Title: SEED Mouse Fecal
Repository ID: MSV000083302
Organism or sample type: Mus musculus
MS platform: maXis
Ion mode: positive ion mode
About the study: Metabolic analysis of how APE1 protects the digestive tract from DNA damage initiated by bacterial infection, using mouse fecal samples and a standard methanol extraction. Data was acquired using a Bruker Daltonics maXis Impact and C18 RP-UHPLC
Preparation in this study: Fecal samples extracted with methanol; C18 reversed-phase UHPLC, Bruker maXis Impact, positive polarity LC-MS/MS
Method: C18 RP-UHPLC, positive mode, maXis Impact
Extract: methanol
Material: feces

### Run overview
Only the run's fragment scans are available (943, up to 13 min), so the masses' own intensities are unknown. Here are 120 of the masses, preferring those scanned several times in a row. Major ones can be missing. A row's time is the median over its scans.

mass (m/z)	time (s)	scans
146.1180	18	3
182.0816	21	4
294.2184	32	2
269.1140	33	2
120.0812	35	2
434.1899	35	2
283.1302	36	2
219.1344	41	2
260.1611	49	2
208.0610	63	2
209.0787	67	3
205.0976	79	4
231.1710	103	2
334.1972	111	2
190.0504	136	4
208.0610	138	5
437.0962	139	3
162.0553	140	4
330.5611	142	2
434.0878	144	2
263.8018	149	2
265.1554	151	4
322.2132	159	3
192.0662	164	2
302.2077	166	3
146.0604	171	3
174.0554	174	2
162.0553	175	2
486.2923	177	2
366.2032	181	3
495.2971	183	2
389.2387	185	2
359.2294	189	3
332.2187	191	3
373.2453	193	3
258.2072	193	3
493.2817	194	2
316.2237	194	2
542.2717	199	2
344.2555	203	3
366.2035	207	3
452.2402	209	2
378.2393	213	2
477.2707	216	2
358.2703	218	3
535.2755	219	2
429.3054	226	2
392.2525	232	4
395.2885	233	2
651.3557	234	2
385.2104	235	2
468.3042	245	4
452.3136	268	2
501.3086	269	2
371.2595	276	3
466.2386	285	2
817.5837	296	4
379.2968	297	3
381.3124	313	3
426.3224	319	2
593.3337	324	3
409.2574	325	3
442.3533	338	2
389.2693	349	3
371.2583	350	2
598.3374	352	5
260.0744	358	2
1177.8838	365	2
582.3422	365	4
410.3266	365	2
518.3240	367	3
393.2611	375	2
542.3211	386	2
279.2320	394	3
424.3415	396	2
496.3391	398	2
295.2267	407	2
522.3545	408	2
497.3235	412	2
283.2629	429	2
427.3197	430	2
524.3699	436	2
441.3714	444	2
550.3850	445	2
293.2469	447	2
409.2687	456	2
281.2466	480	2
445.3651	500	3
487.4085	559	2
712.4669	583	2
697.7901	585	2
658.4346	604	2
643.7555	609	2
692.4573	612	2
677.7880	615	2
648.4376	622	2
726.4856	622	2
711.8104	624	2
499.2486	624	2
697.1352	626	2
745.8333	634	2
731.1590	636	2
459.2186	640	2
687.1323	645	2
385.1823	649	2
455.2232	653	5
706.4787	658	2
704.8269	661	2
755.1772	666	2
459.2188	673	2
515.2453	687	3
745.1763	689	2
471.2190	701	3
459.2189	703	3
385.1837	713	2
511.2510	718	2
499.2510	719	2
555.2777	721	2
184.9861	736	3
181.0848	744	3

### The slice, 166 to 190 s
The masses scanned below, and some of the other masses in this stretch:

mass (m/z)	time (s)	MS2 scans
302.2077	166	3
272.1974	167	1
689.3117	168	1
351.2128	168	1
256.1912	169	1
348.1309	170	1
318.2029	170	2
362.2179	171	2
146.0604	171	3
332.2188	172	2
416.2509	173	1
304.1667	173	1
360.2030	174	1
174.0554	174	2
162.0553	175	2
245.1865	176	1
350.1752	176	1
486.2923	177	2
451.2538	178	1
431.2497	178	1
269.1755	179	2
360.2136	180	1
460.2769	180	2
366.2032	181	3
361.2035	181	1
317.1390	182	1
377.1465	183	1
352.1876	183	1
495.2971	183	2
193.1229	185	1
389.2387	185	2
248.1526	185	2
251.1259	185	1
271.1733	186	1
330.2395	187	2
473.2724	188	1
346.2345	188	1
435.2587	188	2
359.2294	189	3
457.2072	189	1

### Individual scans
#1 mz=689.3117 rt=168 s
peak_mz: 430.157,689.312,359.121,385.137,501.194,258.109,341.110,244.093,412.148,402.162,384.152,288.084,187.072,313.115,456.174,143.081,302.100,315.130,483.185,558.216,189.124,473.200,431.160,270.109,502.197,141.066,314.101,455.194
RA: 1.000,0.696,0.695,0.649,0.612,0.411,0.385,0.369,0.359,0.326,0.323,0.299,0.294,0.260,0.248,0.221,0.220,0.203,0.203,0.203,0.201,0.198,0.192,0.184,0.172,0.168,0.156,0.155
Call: Best ion formula, uncertain: C27H45N8O13+.
Annotated peaks:
689.312 C27H45N8O13+ (precursor)
189.124 C8H17N2O3+
143.081 C6H11N2O2+
141.066 C6H9N2O2+

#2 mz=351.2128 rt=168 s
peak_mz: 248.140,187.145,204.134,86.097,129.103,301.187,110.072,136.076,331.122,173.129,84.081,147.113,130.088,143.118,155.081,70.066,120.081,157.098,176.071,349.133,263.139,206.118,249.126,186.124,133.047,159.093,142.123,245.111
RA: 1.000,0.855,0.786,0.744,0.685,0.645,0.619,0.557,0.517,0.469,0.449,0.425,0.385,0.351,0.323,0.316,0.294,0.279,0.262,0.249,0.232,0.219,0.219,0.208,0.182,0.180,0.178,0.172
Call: Ranked ion formulas (unconfirmed): C15H31N2O7+ 0.11. Small ions: 120.081 C8H10N+, 86.097 C5H12N+, 84.081 C5H10N+, 70.066 C4H8N+.

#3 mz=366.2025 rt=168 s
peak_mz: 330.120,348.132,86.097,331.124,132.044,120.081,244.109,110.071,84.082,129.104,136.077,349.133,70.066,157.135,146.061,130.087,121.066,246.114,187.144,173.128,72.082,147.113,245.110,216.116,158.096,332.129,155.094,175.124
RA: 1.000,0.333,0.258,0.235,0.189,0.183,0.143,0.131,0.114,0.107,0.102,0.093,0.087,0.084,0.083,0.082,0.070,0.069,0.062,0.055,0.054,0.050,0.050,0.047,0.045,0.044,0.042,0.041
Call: C18H28N3O5+; most likely C18H27N3O5 as [M+H]+. No structure assigned. Much of the strong signal is not assigned to this ion.

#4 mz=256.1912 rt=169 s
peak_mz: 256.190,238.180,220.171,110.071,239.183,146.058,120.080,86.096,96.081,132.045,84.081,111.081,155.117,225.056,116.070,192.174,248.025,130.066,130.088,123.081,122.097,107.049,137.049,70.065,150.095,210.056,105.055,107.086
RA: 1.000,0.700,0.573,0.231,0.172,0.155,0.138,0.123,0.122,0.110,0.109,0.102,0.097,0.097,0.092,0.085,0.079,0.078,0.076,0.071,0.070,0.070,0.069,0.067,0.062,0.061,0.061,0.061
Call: Best ion formula, uncertain: C14H26NO3+.
Annotated peaks:
256.190 C14H26NO3+ (precursor)
238.180 C14H24NO2+ loss of H2O
220.171 C14H22NO+ loss of 2 H2O
192.174 C13H22N+ loss of CH2O2 + H2O
130.066 C9H8N+
123.081 C8H11O+
122.097 C8H12N+
120.080 C8H10N+
116.070 C5H10NO2+
111.081 C7H11O+
107.086 C8H11+
107.049 C7H7O+
105.055 C4H9O3+
96.081 C6H10N+
86.096 C5H12N+
84.081 C5H10N+
70.065 C4H8N+

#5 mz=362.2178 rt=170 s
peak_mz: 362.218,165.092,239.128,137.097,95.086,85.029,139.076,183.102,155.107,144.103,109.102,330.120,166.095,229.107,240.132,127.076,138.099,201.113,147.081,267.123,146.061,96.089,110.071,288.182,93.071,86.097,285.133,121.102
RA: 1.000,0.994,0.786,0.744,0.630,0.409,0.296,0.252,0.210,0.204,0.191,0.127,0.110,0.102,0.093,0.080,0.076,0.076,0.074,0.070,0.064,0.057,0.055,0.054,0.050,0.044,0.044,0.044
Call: A weak lead: CAR 10:1;O3, C17H31NO7, [M+H]+.
Annotated peaks:
362.218 C17H32NO7+ (precursor)
288.182 C14H26NO5+ loss of C3H6O2
285.133 C14H21O6+
267.123 C14H19O5+
229.107 C11H17O5+
201.113 C10H17O4+
183.102 C10H15O3+
165.092 C10H13O2+
155.107 C9H15O2+
147.081 C10H11O+
146.061 C9H8NO+
144.103 C7H14NO2+
139.076 C8H11O2+
137.097 C9H13O+
127.076 C7H11O2+
121.102 C9H13+
109.102 C8H13+
95.086 C7H11+
93.071 C7H9+
86.097 C5H12N+
85.029 C4H5O2+

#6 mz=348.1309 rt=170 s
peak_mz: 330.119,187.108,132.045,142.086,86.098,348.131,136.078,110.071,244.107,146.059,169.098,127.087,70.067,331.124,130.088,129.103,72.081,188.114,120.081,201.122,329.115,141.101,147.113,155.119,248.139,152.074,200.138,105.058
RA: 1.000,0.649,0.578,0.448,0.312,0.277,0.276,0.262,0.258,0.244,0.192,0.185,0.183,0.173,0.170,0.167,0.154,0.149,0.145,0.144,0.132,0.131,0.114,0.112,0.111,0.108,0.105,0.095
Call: Precursor loses H2O to 330.119. Small ions: 130.088 C6H12NO2+, 86.098 C5H12N+, 72.081 C4H10N+, 70.067 C4H8N+.

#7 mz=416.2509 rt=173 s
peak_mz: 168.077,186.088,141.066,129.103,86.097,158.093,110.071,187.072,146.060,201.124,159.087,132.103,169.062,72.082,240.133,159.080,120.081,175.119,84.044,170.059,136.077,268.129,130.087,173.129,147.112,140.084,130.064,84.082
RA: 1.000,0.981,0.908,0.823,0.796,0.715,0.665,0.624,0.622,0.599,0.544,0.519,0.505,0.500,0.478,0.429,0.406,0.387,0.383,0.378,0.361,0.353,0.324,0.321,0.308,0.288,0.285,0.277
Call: Ranked ion formulas (unconfirmed): C18H34N5O6+ 0.23. Small ions: 147.112 C6H15N2O2+, 120.081 C8H10N+, 86.097 C5H12N+, 84.082 C5H10N+, 72.082 C4H10N+.

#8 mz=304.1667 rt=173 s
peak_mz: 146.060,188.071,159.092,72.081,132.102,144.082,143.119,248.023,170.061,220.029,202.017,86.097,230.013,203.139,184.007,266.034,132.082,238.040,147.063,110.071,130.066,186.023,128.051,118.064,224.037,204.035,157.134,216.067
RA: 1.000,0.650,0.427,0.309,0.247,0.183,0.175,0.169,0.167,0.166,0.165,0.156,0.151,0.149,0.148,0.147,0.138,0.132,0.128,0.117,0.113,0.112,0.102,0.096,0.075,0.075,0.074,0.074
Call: Likely Val-trp, CC(C)C(N)C(=O)NC(Cc1c[nH]c2ccccc12)C(=O)O or a close isomer (C16H21N3O3, [M+H]+). Class: Carboxylic acids and derivatives. A better scan would help confirm this.
Annotated peaks:
216.067 C12H10NO3+ loss of C4H12N2
188.071 C11H10NO2+
170.061 C11H8NO+
159.092 C10H11N2+
157.134 C8H17N2O+
146.060 C9H8NO+
144.082 C10H10N+
143.119 C7H15N2O+
132.102 C6H14NO2+
132.082 C9H10N+
130.066 C9H8N+
128.051 C9H6N+
110.071 C5H8N3+
86.097 C5H12N+
72.081 C4H10N+

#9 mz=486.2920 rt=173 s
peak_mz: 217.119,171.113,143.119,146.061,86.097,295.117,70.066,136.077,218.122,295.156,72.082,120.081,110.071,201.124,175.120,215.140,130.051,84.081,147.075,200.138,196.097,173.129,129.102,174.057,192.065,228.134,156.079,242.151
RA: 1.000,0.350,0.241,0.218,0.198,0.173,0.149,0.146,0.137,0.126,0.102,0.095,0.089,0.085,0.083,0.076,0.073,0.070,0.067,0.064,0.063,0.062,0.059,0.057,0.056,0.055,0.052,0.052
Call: Best ion formula, uncertain: C22H40N5O7+. A better scan would help confirm this.
Annotated peaks:
295.156 C16H23O5+
295.117 C15H19O6+
242.151 C11H20N3O3+
228.134 C10H18N3O3+
217.119 C9H17N2O4+
215.140 C10H19N2O3+
201.124 C9H17N2O3+
196.097 C10H14NO3+
192.065 C10H10NO3+
175.120 C6H15N4O2+
174.057 C10H8NO2+
173.129 C8H17N2O2+
171.113 C8H15N2O2+
146.061 C9H8NO+
143.119 C7H15N2O+
136.077 C8H10NO+
130.051 C5H8NO3+
129.102 C6H13N2O+
120.081 C8H10N+
110.071 C5H8N3+
86.097 C5H12N+
84.081 C5H10N+
72.082 C4H10N+
70.066 C4H8N+

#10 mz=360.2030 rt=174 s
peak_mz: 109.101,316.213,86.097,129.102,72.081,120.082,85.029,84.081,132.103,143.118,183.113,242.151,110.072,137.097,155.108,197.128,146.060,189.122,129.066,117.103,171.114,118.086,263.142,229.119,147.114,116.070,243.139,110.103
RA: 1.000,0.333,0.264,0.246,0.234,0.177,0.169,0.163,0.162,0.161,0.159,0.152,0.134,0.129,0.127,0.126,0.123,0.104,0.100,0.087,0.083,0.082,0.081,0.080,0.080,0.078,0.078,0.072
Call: Ranked ion formulas (unconfirmed): C18H26N5O3+ 0.18. Precursor loses CO2 to 316.213. Small ions: 120.082 C8H10N+, 118.086 C5H12NO2+, 117.103 C5H13N2O+, 116.070 C5H10NO2+, 86.097 C5H12N+, 85.029 C4H5O2+, 84.081 C5H10N+, 72.081 C4H10N+.

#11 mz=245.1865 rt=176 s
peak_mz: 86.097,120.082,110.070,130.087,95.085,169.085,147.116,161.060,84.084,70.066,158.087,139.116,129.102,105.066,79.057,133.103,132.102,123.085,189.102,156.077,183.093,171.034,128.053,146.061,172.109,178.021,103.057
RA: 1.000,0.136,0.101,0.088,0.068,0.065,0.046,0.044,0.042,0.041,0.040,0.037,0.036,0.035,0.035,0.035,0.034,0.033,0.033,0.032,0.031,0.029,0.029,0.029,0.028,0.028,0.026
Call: Likely H-Ile-Leu-OH, CCC(C)C(N)C(=O)NC(CC(C)C)C(=O)O or a close isomer (C12H24N2O3, [M+H]+). Class: Carboxylic acids and derivatives.
Annotated peaks:
147.116 C11H15+
130.087 C6H12NO2+
120.082 C8H10N+
95.085 C7H11+
86.097 C5H12N+
70.066 C4H8N+

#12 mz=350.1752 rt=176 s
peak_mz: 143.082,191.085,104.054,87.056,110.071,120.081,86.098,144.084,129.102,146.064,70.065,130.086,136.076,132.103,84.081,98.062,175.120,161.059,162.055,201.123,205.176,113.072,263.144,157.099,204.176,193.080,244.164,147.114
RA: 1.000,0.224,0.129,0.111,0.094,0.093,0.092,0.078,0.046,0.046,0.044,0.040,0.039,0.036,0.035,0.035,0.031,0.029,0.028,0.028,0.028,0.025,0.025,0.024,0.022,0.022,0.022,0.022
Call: Tentatively Ser-Met-Leu, CSCCC(NC(=O)C(N)CO)C(=O)NC(CC(C)C)C(=O)O or a related isomer (C14H27N3O5S, [M+H]+). Class: Carboxylic acids and derivatives.
Ranked candidates for C14H27N3O5S [M+H]+:
Ser-Met-Leu, CSCCC(NC(=O)C(N)CO)C(=O)NC(CC(C)C)C(=O)O (0.11)
Ser-Met-Ile, CCC(C)C(NC(=O)C(CCSC)NC(=O)C(N)CO)C(=O)O (0.05)
something else (0.84)
Annotated peaks:
191.085 C7H15N2O2S+
146.064 C6H12NOS+
143.082 C6H11N2O2+
130.086 C6H12NO2+
129.102 C6H13N2O+
120.081 C8H10N+
110.071 C5H8N3+
104.054 C4H10NS+
87.056 C3H7N2O+
86.098 C5H12N+
70.065 C4H8N+

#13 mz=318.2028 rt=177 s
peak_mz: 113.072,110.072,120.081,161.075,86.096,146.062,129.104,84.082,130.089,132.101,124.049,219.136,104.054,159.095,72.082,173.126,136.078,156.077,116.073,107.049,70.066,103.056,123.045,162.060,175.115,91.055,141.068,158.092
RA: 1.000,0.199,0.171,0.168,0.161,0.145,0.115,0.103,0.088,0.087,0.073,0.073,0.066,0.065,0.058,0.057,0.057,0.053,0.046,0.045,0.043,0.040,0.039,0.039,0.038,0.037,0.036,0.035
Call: Best ion formula, uncertain: C14H28N3O5+.
Annotated peaks:
219.136 C9H19N2O4+ loss of C5H9NO
156.077 C6H10N3O2+
132.101 C6H14NO2+
129.104 C6H13N2O+
120.081 C8H10N+
113.072 C5H9N2O+
110.072 C5H8N3+
107.049 C7H7O+
103.056 C8H7+
86.096 C5H12N+
84.082 C5H10N+
72.082 C4H10N+
70.066 C4H8N+

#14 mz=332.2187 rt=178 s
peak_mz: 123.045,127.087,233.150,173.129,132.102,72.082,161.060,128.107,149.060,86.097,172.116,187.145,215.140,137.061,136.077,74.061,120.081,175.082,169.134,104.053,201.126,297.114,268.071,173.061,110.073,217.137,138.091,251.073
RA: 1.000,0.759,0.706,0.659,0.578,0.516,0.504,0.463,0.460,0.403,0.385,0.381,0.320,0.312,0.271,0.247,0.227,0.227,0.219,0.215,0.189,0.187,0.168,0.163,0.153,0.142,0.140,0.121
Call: C15H30N3O5+; most likely C15H29N3O5 as [M+H]+. No structure assigned.
Ranked candidates for C15H29N3O5 [M+H]+:
Thr-Val-Leu, CC(C)CC(NC(=O)C(NC(=O)C(N)C(C)O)C(C)C)C(=O)O (0.08)
Val-Thr-Ile, CCC(C)C(NC(=O)C(NC(=O)C(N)C(C)C)C(C)O)C(=O)O (0.05)
something else (0.87)
Annotated peaks:
233.150 C10H21N2O4+ loss of C5H9NO
215.140 C10H19N2O3+
187.145 C9H19N2O2+
173.129 C8H17N2O2+
173.061 C11H9O2+
169.134 C9H17N2O+
161.060 C10H9O2+
149.060 C9H9O2+
138.091 C8H12NO+
137.061 C8H9O2+
136.077 C8H10NO+
132.102 C6H14NO2+
128.107 C7H14NO+
127.087 C6H11N2O+
123.045 C7H7O2+
120.081 C8H10N+
110.073 C5H8N3+
86.097 C5H12N+
74.061 C3H8NO+
72.082 C4H10N+

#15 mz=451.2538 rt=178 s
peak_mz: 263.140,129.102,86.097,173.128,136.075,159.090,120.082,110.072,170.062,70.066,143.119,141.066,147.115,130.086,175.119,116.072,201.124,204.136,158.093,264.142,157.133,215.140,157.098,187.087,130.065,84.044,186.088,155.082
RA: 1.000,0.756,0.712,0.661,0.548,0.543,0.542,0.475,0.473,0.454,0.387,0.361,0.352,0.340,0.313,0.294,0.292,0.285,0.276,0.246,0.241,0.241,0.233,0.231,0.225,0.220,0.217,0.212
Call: Small ions: 120.082 C8H10N+, 116.072 C5H10NO2+, 86.097 C5H12N+, 70.066 C4H8N+.

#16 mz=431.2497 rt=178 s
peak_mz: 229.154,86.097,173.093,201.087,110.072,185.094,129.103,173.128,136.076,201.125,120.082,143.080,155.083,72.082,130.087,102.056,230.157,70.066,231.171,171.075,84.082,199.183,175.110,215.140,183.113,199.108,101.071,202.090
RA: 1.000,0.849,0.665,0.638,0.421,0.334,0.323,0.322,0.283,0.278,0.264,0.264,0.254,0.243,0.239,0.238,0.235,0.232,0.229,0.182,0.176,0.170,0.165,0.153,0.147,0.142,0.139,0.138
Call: C19H35N4O7+; most likely C19H34N4O7 as [M+H]+. No structure assigned. A better scan would help confirm this.
Annotated peaks:
231.171 C11H23N2O3+
229.154 C11H21N2O3+
215.140 C10H19N2O3+
201.125 C9H17N2O3+
201.087 C8H13N2O4+
199.183 C11H23N2O+
199.108 C9H15N2O3+
185.094 C8H13N2O3+
183.113 C9H15N2O2+
175.110 C7H15N2O3+
173.128 C8H17N2O2+
173.093 C7H13N2O3+
155.083 C7H11N2O2+
143.080 C6H11N2O2+
136.076 C8H10NO+
130.087 C6H12NO2+
129.103 C6H13N2O+
120.082 C8H10N+
110.072 C5H8N3+
102.056 C4H8NO2+
101.071 C4H9N2O+
86.097 C5H12N+
84.082 C5H10N+
72.082 C4H10N+
70.066 C4H8N+

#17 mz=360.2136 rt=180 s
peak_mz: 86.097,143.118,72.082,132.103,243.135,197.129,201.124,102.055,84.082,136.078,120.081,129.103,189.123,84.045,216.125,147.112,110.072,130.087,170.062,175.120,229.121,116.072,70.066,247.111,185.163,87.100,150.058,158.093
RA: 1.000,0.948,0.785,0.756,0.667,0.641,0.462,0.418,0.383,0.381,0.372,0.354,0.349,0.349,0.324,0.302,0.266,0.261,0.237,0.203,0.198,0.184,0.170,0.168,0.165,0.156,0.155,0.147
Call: C16H30N3O6+; most likely C16H29N3O6 as [M+H]+. No structure assigned. A better scan would help confirm this.
Ranked candidates for C16H29N3O6 [M+H]+:
Val-Glu-Leu, CC(C)CC(NC(=O)C(CCC(=O)O)NC(=O)C(N)C(C)C)C(=O)O (0.11)
Val-Glu-Ile, CCC(C)C(NC(=O)C(CCC(=O)O)NC(=O)C(N)C(C)C)C(=O)O (0.04)
Glu-Val-Leu, CC(C)CC(NC(=O)C(NC(=O)C(N)CCC(=O)O)C(C)C)C(=O)O (0.04)
something else (0.81)
Annotated peaks:
243.135 C11H19N2O4+
216.125 C10H18NO4+
201.124 C9H17N2O3+
197.129 C10H17N2O2+
189.123 C8H17N2O3+
170.062 C11H8NO+
158.093 C6H12N3O2+
147.112 C6H15N2O2+
143.118 C7H15N2O+
132.103 C6H14NO2+
130.087 C6H12NO2+
129.103 C6H13N2O+
120.081 C8H10N+
116.072 C5H10NO2+
110.072 C5H8N3+
102.055 C4H8NO2+
86.097 C5H12N+
84.082 C5H10N+
84.045 C4H6NO+
72.082 C4H10N+
70.066 C4H8N+

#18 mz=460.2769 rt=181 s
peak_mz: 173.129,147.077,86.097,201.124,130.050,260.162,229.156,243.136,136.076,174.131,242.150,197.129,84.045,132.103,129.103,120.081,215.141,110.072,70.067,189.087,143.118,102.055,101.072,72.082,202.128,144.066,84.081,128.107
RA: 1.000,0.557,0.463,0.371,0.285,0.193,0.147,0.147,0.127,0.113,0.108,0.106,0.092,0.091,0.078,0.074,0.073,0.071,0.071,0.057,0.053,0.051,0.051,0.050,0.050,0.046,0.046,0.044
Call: C20H38N5O7+; most likely C20H37N5O7 as [M+H]+. No structure assigned.
Annotated peaks:
260.162 C11H22N3O4+
243.136 C11H19N2O4+
242.150 C11H20N3O3+
229.156 C11H21N2O3+
215.141 C10H19N2O3+
201.124 C9H17N2O3+
197.129 C10H17N2O2+
189.087 C7H13N2O4+
173.129 C8H17N2O2+
147.077 C5H11N2O3+
144.066 C6H10NO3+
143.118 C7H15N2O+
136.076 C8H10NO+
132.103 C6H14NO2+
130.050 C5H8NO3+
129.103 C6H13N2O+
128.107 C7H14NO+
120.081 C8H10N+
110.072 C5H8N3+
102.055 C4H8NO2+
101.072 C4H9N2O+
86.097 C5H12N+
84.081 C5H10N+
84.045 C4H6NO+
72.082 C4H10N+
70.067 C4H8N+

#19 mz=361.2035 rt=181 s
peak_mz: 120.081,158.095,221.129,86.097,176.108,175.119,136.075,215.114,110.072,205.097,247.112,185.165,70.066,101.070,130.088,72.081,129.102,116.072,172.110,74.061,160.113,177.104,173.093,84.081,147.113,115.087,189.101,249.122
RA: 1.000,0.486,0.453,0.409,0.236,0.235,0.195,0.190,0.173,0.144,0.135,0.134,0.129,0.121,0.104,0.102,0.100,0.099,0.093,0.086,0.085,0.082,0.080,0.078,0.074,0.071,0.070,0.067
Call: Small ions: 160.113 C11H14N+, 120.081 C8H10N+, 116.072 C5H10NO2+, 115.087 C5H11N2O+, 101.070 C4H9N2O+, 86.097 C5H12N+, 84.081 C5H10N+, 74.061 C3H8NO+, 72.081 C4H10N+, 70.066 C4H8N+.

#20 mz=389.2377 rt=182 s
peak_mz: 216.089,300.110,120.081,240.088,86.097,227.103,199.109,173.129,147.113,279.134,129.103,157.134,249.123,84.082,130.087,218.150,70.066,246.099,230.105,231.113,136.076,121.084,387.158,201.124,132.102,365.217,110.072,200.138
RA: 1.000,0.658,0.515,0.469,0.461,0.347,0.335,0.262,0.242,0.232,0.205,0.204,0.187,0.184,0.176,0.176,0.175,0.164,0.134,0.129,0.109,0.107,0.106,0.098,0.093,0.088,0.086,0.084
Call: C17H33N4O6+; most likely C17H32N4O6 as [M+H]+. No structure assigned. Class: Polypeptides. A better scan would help confirm this.
Ranked candidates for C17H32N4O6 [M+H]+:
CC(C)CC(NC(=O)C(N)CO)C(=O)NC(CC(C)C)C(=O)NCC(=O)O (in silico) (0.10)
something else (0.90)
Annotated peaks:
279.134 C14H19N2O4+
246.099 C10H16NO6+
227.103 C10H15N2O4+
218.150 C9H20N3O3+
216.089 C9H14NO5+
201.124 C9H17N2O3+
200.138 C9H18N3O2+
199.109 C9H15N2O3+
173.129 C8H17N2O2+
157.134 C8H17N2O+
147.113 C6H15N2O2+
136.076 C8H10NO+
132.102 C6H14NO2+
130.087 C6H12NO2+
129.103 C6H13N2O+
120.081 C8H10N+
110.072 C5H8N3+
86.097 C5H12N+
84.082 C5H10N+
70.066 C4H8N+

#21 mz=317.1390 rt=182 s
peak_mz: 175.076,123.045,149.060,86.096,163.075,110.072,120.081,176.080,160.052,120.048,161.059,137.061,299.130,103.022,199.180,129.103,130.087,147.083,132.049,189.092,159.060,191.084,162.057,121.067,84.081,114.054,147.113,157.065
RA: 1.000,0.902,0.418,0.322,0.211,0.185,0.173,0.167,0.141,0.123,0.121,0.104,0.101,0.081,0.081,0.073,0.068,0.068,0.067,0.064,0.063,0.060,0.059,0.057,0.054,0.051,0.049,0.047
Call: Precursor loses H2O to 299.130. Small ions: 86.096 C5H12N+, 84.081 C5H10N+.

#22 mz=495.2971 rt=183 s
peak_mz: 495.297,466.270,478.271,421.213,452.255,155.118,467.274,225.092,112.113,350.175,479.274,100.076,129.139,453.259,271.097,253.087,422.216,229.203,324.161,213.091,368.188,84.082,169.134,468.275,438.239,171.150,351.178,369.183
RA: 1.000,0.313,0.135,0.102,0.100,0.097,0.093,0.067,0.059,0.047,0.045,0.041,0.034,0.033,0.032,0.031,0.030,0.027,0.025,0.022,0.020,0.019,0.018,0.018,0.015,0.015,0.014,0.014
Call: C28H39N4O4+; most likely C28H38N4O4 as [M+H]+. No structure assigned. Class: Macrolactams.
Ranked candidates for C28H38N4O4 [M+H]+:
O=C1CC2NCCCNCCCCN(CCCN1)C(=O)CCc1ccc(O)c(c1)Oc1ccc2cc1 (in silico) (0.17)
something else (0.83)
Annotated peaks:
495.297 C28H39N4O4+ (precursor)
478.271 C28H36N3O4+ loss of NH3
466.270 C27H36N3O4+ loss of CH3N
452.255 C26H34N3O4+ loss of C2H5N
438.239 C25H32N3O4+ loss of C3H7N
421.213 C25H29N2O4+ loss of C3H10N2
368.188 C22H26NO4+
350.175 C22H24NO3+
324.161 C20H22NO3+
253.087 C16H13O3+
229.203 C11H25N4O+
225.092 C15H13O2+
213.091 C14H13O2+
171.150 C9H19N2O+
169.134 C9H17N2O+
155.118 C8H15N2O+
129.139 C7H17N2+
112.113 C7H14N+
100.076 C5H10NO+
84.082 C5H10N+

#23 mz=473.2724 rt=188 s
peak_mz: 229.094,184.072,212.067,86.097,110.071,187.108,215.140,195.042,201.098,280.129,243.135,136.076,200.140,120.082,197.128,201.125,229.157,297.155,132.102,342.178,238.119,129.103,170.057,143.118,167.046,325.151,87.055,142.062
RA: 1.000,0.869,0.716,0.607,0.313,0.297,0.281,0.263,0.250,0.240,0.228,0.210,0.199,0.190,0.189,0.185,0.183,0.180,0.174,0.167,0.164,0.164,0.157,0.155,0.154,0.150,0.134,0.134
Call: Small ions: 87.055 C3H7N2O+, 86.097 C5H12N+.

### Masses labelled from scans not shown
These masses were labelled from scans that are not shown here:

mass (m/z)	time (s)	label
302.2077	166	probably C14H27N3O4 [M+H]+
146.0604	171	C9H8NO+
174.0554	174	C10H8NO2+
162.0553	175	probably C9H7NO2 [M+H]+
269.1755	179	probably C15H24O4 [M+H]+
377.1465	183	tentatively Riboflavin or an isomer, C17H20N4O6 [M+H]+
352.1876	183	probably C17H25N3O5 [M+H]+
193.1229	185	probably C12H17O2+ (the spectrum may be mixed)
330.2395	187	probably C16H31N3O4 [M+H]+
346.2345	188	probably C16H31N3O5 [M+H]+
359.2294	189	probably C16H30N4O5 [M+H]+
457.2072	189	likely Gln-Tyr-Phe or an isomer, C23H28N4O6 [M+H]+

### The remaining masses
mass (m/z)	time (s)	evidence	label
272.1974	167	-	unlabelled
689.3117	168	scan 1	tentatively C27H45N8O13+
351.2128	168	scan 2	unlabelled
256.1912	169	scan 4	tentatively C14H26NO3+
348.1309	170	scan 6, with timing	probably [M+2Na-H]+ of the molecule that gives 304.1667 (likely Val-trp or an isomer)
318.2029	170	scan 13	tentatively C14H28N3O5+
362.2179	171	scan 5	tentatively CAR 10:1;O3, C17H31NO7 [M+H]+
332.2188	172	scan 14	probably C15H29N3O5 [M+H]+
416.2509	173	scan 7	unlabelled
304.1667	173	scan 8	likely Val-trp or an isomer, C16H21N3O3 [M+H]+
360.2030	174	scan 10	unlabelled
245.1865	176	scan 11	likely H-Ile-Leu-OH or an isomer, C12H24N2O3 [M+H]+
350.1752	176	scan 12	tentatively Ser-Met-Leu or an isomer, C14H27N3O5S [M+H]+
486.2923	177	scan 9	tentatively C22H40N5O7+
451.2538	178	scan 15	unlabelled
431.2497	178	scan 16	probably C19H34N4O7 [M+H]+
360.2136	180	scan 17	probably C16H29N3O6 [M+H]+
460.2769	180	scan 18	probably C20H37N5O7 [M+H]+
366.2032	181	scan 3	probably C18H27N3O5 [M+H]+ (the spectrum may be mixed)
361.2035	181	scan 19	unlabelled
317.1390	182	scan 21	unlabelled
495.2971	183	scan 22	probably C28H38N4O4 [M+H]+
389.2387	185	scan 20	probably C17H32N4O6 [M+H]+
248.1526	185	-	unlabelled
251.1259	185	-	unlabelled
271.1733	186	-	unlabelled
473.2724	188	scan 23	unlabelled
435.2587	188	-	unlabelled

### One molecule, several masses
- At 173 s, 2 masses probably come from one molecule, likely Val-trp or an isomer (C16H21N3O3): 304.1667 [M+H]+ and 348.1309 [M+2Na-H]+.